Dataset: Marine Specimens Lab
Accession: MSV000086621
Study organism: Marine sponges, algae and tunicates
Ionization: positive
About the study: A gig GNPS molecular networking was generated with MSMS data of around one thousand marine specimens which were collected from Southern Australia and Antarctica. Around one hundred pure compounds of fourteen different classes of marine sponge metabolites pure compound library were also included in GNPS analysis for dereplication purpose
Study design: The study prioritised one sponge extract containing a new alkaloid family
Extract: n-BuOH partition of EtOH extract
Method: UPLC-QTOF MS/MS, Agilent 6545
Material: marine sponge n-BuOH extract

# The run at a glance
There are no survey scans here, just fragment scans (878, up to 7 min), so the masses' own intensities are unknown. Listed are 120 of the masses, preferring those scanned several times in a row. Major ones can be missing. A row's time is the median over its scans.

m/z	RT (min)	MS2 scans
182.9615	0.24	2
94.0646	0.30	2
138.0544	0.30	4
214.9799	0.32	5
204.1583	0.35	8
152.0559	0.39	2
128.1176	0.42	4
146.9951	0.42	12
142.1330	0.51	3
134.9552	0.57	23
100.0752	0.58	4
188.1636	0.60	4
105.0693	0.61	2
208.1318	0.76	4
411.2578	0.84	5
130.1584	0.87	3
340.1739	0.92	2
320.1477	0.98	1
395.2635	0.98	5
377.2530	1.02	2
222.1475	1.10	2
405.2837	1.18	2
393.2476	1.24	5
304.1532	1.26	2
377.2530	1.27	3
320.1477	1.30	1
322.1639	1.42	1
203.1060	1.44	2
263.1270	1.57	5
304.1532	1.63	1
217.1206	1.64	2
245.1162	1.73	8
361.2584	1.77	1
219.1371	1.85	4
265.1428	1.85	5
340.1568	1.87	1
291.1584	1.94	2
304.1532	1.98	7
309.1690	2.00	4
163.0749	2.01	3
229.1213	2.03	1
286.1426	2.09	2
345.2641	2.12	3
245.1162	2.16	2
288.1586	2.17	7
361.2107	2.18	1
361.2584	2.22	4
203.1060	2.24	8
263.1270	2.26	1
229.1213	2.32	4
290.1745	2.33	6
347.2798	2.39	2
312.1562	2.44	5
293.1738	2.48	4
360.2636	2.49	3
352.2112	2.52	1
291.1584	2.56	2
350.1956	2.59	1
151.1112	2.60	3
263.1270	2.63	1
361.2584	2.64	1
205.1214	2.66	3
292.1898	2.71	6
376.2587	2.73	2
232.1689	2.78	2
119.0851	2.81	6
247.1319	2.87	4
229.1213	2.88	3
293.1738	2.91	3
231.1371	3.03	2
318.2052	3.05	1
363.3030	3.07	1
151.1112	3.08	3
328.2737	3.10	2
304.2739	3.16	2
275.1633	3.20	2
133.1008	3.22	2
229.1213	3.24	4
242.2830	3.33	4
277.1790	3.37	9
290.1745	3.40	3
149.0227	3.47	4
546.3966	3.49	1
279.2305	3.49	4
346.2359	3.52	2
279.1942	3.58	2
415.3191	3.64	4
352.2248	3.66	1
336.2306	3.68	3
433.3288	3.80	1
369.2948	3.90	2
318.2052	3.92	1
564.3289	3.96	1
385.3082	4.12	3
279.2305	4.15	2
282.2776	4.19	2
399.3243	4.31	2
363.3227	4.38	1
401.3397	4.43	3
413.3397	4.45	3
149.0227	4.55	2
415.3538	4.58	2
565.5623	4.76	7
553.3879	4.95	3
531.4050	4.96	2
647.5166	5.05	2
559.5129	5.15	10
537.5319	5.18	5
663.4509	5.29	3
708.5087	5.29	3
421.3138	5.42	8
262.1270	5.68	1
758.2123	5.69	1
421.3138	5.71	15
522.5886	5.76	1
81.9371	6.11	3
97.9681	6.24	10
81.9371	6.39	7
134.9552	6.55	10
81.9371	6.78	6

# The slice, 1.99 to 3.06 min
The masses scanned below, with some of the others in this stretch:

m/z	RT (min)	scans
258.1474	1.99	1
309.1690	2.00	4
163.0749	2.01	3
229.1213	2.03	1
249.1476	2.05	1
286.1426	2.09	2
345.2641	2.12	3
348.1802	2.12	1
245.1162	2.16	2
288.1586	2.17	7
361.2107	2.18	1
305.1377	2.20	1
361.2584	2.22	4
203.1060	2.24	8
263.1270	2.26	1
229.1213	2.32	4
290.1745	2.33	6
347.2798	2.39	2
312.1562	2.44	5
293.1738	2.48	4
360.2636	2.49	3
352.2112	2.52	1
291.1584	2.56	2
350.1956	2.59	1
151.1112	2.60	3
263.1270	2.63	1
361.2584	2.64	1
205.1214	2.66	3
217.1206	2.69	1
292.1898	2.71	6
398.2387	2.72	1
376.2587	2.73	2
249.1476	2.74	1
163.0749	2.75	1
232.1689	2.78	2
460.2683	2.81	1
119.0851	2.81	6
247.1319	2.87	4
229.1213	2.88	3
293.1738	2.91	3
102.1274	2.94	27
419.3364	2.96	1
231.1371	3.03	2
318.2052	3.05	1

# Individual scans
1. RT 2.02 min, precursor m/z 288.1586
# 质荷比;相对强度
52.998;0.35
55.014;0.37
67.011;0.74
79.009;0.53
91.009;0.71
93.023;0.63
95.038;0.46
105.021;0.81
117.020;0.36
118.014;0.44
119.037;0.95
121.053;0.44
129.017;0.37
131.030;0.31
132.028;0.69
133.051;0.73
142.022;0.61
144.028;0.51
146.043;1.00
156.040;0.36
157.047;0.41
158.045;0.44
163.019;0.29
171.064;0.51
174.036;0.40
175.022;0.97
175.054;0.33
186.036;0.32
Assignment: Tentative composition C17H22NO3+. A better scan would help confirm this. Some main peaks are unassigned, so the spectrum may be mixed.

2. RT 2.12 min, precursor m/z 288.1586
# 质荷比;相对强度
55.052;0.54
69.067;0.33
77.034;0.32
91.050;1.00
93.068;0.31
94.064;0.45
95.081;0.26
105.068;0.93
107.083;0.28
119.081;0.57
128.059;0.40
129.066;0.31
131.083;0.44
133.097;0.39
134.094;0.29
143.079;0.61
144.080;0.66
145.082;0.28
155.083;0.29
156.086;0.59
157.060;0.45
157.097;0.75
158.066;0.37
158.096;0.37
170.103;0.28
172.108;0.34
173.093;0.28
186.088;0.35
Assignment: Tentative composition C17H22NO3+. Some main peaks are unassigned, so the spectrum may be mixed.

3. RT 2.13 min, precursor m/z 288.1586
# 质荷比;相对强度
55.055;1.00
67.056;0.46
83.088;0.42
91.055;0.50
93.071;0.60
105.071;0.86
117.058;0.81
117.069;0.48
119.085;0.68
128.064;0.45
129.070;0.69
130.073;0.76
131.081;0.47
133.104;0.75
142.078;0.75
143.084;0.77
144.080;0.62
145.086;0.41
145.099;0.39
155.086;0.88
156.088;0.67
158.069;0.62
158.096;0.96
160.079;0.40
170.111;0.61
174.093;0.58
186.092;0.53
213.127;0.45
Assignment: Likely formula C17H21NO3 ([M+H]+, ion C17H22NO3+).
Peak formulas, by exact mass: 55.055: C4H7+; 67.056: C5H7+; 91.055: C7H7+; 93.071: C7H9+; 105.071: C8H9+; 117.069: C9H9+; 119.085: C9H11+; 129.070: C10H9+; 143.084: C11H11+; 144.080: C10H10N+; 145.086: C7H13O3+; 155.086: C12H11+; 158.096: C11H12N+; 174.093: C11H12NO+; 186.092: C12H12NO+; 213.127: C15H17O+ loss of C2H5NO2

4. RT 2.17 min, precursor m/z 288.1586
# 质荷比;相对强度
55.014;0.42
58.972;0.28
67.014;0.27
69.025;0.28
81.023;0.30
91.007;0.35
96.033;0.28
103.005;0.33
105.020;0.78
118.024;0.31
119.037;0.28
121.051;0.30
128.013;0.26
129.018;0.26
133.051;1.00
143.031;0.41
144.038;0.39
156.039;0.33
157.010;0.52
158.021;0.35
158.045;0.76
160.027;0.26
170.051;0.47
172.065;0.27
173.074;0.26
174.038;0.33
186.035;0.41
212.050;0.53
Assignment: Tentative composition C17H22NO3+. A better scan would help confirm this. Some main peaks are unassigned, so the spectrum may be mixed.

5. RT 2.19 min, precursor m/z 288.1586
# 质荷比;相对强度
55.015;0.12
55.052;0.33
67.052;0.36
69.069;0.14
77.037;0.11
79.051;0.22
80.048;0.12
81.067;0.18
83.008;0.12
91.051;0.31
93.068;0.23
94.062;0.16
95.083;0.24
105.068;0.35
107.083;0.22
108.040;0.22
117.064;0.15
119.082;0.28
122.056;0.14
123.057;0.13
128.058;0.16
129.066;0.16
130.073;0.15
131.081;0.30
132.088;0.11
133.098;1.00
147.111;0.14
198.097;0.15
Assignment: Tentative composition C17H22NO3+. A better scan would help confirm this. Some main peaks are unassigned, so the spectrum may be mixed.

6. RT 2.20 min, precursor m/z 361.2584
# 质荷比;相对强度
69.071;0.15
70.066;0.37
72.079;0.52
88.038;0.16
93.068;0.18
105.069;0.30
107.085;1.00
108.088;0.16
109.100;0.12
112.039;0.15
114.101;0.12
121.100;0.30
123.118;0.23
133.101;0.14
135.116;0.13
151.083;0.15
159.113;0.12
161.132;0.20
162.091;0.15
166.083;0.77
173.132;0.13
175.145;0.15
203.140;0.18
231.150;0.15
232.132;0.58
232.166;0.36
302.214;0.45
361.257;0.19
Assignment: Low-mass fragments fit 133.101 C10H13+, 123.118 C9H15+, 114.101 C5H12N3+, 112.039 C5H6NO2+, 107.085 C8H11+, 88.038 C3H6NO2+, 72.079 C4H10N+, 70.066 C4H8N+, 69.071 C5H9+. Formula candidates: C20H33N4O2+ 0.10.

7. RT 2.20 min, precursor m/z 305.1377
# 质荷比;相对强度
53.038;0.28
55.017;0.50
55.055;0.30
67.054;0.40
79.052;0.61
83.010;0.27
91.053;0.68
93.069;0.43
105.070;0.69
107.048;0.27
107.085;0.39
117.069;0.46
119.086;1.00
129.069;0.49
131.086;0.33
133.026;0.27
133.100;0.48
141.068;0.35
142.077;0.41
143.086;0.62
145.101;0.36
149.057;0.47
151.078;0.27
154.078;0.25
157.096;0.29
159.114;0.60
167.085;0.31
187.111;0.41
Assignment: Tentative composition C17H21O5+.
Peak formulas, by exact mass: 53.038: C4H5+; 55.017: C3H3O+; 55.055: C4H7+; 67.054: C5H7+; 93.069: C7H9+; 105.070: C8H9+; 107.048: C7H7O+; 107.085: C8H11+; 117.069: C9H9+; 119.086: C9H11+; 129.069: C10H9+; 131.086: C10H11+; 133.100: C10H13+; 143.086: C11H11+; 145.101: C11H13+; 167.085: C13H11+; 187.111: C13H15O+

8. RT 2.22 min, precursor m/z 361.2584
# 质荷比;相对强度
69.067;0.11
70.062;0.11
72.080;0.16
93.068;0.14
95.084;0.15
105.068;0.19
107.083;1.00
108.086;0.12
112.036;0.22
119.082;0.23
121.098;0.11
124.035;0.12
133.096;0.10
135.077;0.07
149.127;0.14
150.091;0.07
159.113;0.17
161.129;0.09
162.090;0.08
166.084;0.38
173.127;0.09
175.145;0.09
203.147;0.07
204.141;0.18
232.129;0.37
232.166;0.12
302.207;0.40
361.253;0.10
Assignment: Low-mass fragments fit 149.127 C6H17N2O2+, 72.080 C4H10N+.

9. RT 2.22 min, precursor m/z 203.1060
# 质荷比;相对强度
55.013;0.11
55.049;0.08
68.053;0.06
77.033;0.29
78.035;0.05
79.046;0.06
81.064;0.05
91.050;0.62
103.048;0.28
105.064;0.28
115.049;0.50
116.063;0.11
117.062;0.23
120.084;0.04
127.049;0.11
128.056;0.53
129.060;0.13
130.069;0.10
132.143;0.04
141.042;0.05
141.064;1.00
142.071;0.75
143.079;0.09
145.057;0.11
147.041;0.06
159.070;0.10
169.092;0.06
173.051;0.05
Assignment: Unassigned.

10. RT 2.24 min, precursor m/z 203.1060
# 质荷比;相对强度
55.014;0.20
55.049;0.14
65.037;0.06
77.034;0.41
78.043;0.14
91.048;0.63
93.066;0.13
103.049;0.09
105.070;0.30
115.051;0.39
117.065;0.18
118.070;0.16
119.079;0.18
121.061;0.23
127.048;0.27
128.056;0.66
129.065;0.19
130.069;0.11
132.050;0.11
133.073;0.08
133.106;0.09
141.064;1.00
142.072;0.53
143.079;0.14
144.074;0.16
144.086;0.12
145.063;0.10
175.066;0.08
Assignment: Low-mass fragments fit 105.070 C8H9+.

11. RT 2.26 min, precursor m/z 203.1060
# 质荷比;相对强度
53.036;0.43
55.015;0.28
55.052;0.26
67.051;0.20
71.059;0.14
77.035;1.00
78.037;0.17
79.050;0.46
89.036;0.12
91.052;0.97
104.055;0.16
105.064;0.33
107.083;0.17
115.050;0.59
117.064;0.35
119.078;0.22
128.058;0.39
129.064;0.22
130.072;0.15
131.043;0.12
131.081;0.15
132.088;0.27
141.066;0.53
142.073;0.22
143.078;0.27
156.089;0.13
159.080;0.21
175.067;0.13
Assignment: Low-mass fragments fit 71.059 C3H7N2+.

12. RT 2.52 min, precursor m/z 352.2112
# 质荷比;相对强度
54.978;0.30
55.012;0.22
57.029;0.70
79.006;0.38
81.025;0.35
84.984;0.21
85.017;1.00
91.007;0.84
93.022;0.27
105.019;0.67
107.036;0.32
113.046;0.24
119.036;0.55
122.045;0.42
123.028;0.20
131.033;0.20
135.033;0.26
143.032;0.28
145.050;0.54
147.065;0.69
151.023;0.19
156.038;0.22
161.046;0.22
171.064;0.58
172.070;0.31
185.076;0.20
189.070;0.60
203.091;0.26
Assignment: Tentative composition C19H30NO5+.
Peak formulas, by exact mass: 105.019: C3H5O4+; 122.045: C3H8NO4+; 123.028: C3H7O5+; 131.033: C5H7O4+; 143.032: C6H7O4+; 145.050: C6H9O4+; 147.065: C6H11O4+; 171.064: C8H11O4+; 189.070: C15H9+; 203.091: C9H15O5+

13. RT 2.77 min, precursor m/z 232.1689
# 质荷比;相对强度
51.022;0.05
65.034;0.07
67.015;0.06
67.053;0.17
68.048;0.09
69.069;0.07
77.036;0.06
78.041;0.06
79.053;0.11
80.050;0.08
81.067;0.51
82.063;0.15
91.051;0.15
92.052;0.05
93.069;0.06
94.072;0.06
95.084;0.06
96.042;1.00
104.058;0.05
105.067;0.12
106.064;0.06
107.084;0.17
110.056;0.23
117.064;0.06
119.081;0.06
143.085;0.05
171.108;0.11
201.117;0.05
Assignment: Tentative composition C15H22NO+. Some main peaks are unassigned, so the spectrum may be mixed.

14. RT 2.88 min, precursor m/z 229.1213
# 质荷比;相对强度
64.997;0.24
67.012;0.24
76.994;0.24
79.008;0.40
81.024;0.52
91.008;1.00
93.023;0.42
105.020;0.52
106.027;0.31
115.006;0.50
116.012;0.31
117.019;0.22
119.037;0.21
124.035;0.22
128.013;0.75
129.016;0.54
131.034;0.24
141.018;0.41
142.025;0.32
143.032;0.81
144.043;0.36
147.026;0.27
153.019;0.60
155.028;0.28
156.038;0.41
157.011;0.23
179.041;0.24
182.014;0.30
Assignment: Tentative composition C15H17O2+. A better scan would help confirm this. Some main peaks are unassigned, so the spectrum may be mixed.

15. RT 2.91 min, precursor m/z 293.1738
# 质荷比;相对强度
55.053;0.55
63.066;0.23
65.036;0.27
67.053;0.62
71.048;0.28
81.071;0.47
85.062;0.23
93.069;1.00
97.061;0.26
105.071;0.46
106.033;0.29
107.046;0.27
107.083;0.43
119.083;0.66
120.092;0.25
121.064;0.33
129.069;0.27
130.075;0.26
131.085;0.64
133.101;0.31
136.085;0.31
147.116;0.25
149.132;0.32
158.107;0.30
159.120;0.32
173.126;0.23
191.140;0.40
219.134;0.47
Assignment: Likely formula C17H24O4 ([M+H]+, ion C17H25O4+). Some main peaks are unassigned, so the spectrum may be mixed.

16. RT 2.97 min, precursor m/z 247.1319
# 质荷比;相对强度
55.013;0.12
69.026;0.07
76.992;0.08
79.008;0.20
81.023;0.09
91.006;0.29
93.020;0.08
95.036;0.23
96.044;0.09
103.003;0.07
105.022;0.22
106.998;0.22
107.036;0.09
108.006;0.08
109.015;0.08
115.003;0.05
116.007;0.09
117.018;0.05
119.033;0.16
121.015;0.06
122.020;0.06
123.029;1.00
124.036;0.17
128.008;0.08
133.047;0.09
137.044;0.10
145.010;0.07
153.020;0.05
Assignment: Not annotated.

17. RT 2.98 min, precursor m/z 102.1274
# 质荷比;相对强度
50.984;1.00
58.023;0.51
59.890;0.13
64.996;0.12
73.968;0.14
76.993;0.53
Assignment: Tentative composition C6H16N+. Some main peaks are unassigned, so the spectrum may be mixed.

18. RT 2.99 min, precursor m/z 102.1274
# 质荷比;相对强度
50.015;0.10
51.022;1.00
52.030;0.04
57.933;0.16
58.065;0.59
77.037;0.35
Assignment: Likely formula C6H15N ([M+H]+, ion C6H16N+).

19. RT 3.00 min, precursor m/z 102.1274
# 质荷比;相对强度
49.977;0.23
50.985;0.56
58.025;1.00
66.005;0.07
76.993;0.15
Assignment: Tentative composition C6H16N+. Some main peaks are unassigned, so the spectrum may be mixed.

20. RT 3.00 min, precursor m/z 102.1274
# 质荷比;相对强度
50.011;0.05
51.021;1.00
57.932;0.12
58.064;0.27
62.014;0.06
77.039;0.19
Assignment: The ion is C6H16N+. A better scan would help confirm this. Some main peaks are unassigned, so the spectrum may be mixed.

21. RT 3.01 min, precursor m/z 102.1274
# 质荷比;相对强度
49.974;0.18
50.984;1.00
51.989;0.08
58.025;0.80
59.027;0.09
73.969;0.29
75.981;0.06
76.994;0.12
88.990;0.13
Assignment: Tentative composition C6H16N+. Some main peaks are unassigned, so the spectrum may be mixed.

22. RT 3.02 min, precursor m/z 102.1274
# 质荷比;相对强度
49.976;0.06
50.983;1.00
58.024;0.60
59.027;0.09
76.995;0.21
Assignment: Tentative composition C6H16N+. Some main peaks are unassigned, so the spectrum may be mixed.

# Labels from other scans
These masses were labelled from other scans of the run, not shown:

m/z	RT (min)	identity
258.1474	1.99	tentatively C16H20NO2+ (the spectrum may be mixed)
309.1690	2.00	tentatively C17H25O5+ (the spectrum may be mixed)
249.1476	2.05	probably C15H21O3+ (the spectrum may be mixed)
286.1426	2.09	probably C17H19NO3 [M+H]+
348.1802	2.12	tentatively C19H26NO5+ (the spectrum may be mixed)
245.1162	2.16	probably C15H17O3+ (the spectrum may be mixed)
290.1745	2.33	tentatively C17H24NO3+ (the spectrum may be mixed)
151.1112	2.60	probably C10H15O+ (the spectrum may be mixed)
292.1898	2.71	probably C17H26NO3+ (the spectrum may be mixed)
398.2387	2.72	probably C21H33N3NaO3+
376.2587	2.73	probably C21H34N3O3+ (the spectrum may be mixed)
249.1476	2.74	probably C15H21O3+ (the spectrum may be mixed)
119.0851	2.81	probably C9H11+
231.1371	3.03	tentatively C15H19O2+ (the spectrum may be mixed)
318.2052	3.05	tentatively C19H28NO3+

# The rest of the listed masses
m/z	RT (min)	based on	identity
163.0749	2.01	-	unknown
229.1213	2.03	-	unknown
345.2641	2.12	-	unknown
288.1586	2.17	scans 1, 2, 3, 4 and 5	probably C17H21NO3 [M+H]+
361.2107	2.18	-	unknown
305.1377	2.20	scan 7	tentatively C17H21O5+
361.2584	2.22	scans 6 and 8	unknown
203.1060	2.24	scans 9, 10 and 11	unknown
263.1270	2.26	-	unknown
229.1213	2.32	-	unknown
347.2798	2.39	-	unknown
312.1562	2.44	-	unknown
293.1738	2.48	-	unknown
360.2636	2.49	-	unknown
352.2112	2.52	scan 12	tentatively C19H30NO5+
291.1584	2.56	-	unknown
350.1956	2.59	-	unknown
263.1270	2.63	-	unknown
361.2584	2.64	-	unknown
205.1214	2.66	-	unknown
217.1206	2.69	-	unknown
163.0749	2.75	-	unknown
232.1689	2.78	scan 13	tentatively C15H22NO+ (the spectrum may be mixed)
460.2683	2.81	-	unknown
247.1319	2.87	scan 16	unknown
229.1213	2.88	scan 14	tentatively C15H17O2+ (the spectrum may be mixed)
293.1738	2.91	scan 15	probably C17H24O4 [M+H]+ (the spectrum may be mixed)
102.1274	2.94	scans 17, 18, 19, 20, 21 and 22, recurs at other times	probably C6H15N [M+H]+ (perhaps background, or a peak's tail)
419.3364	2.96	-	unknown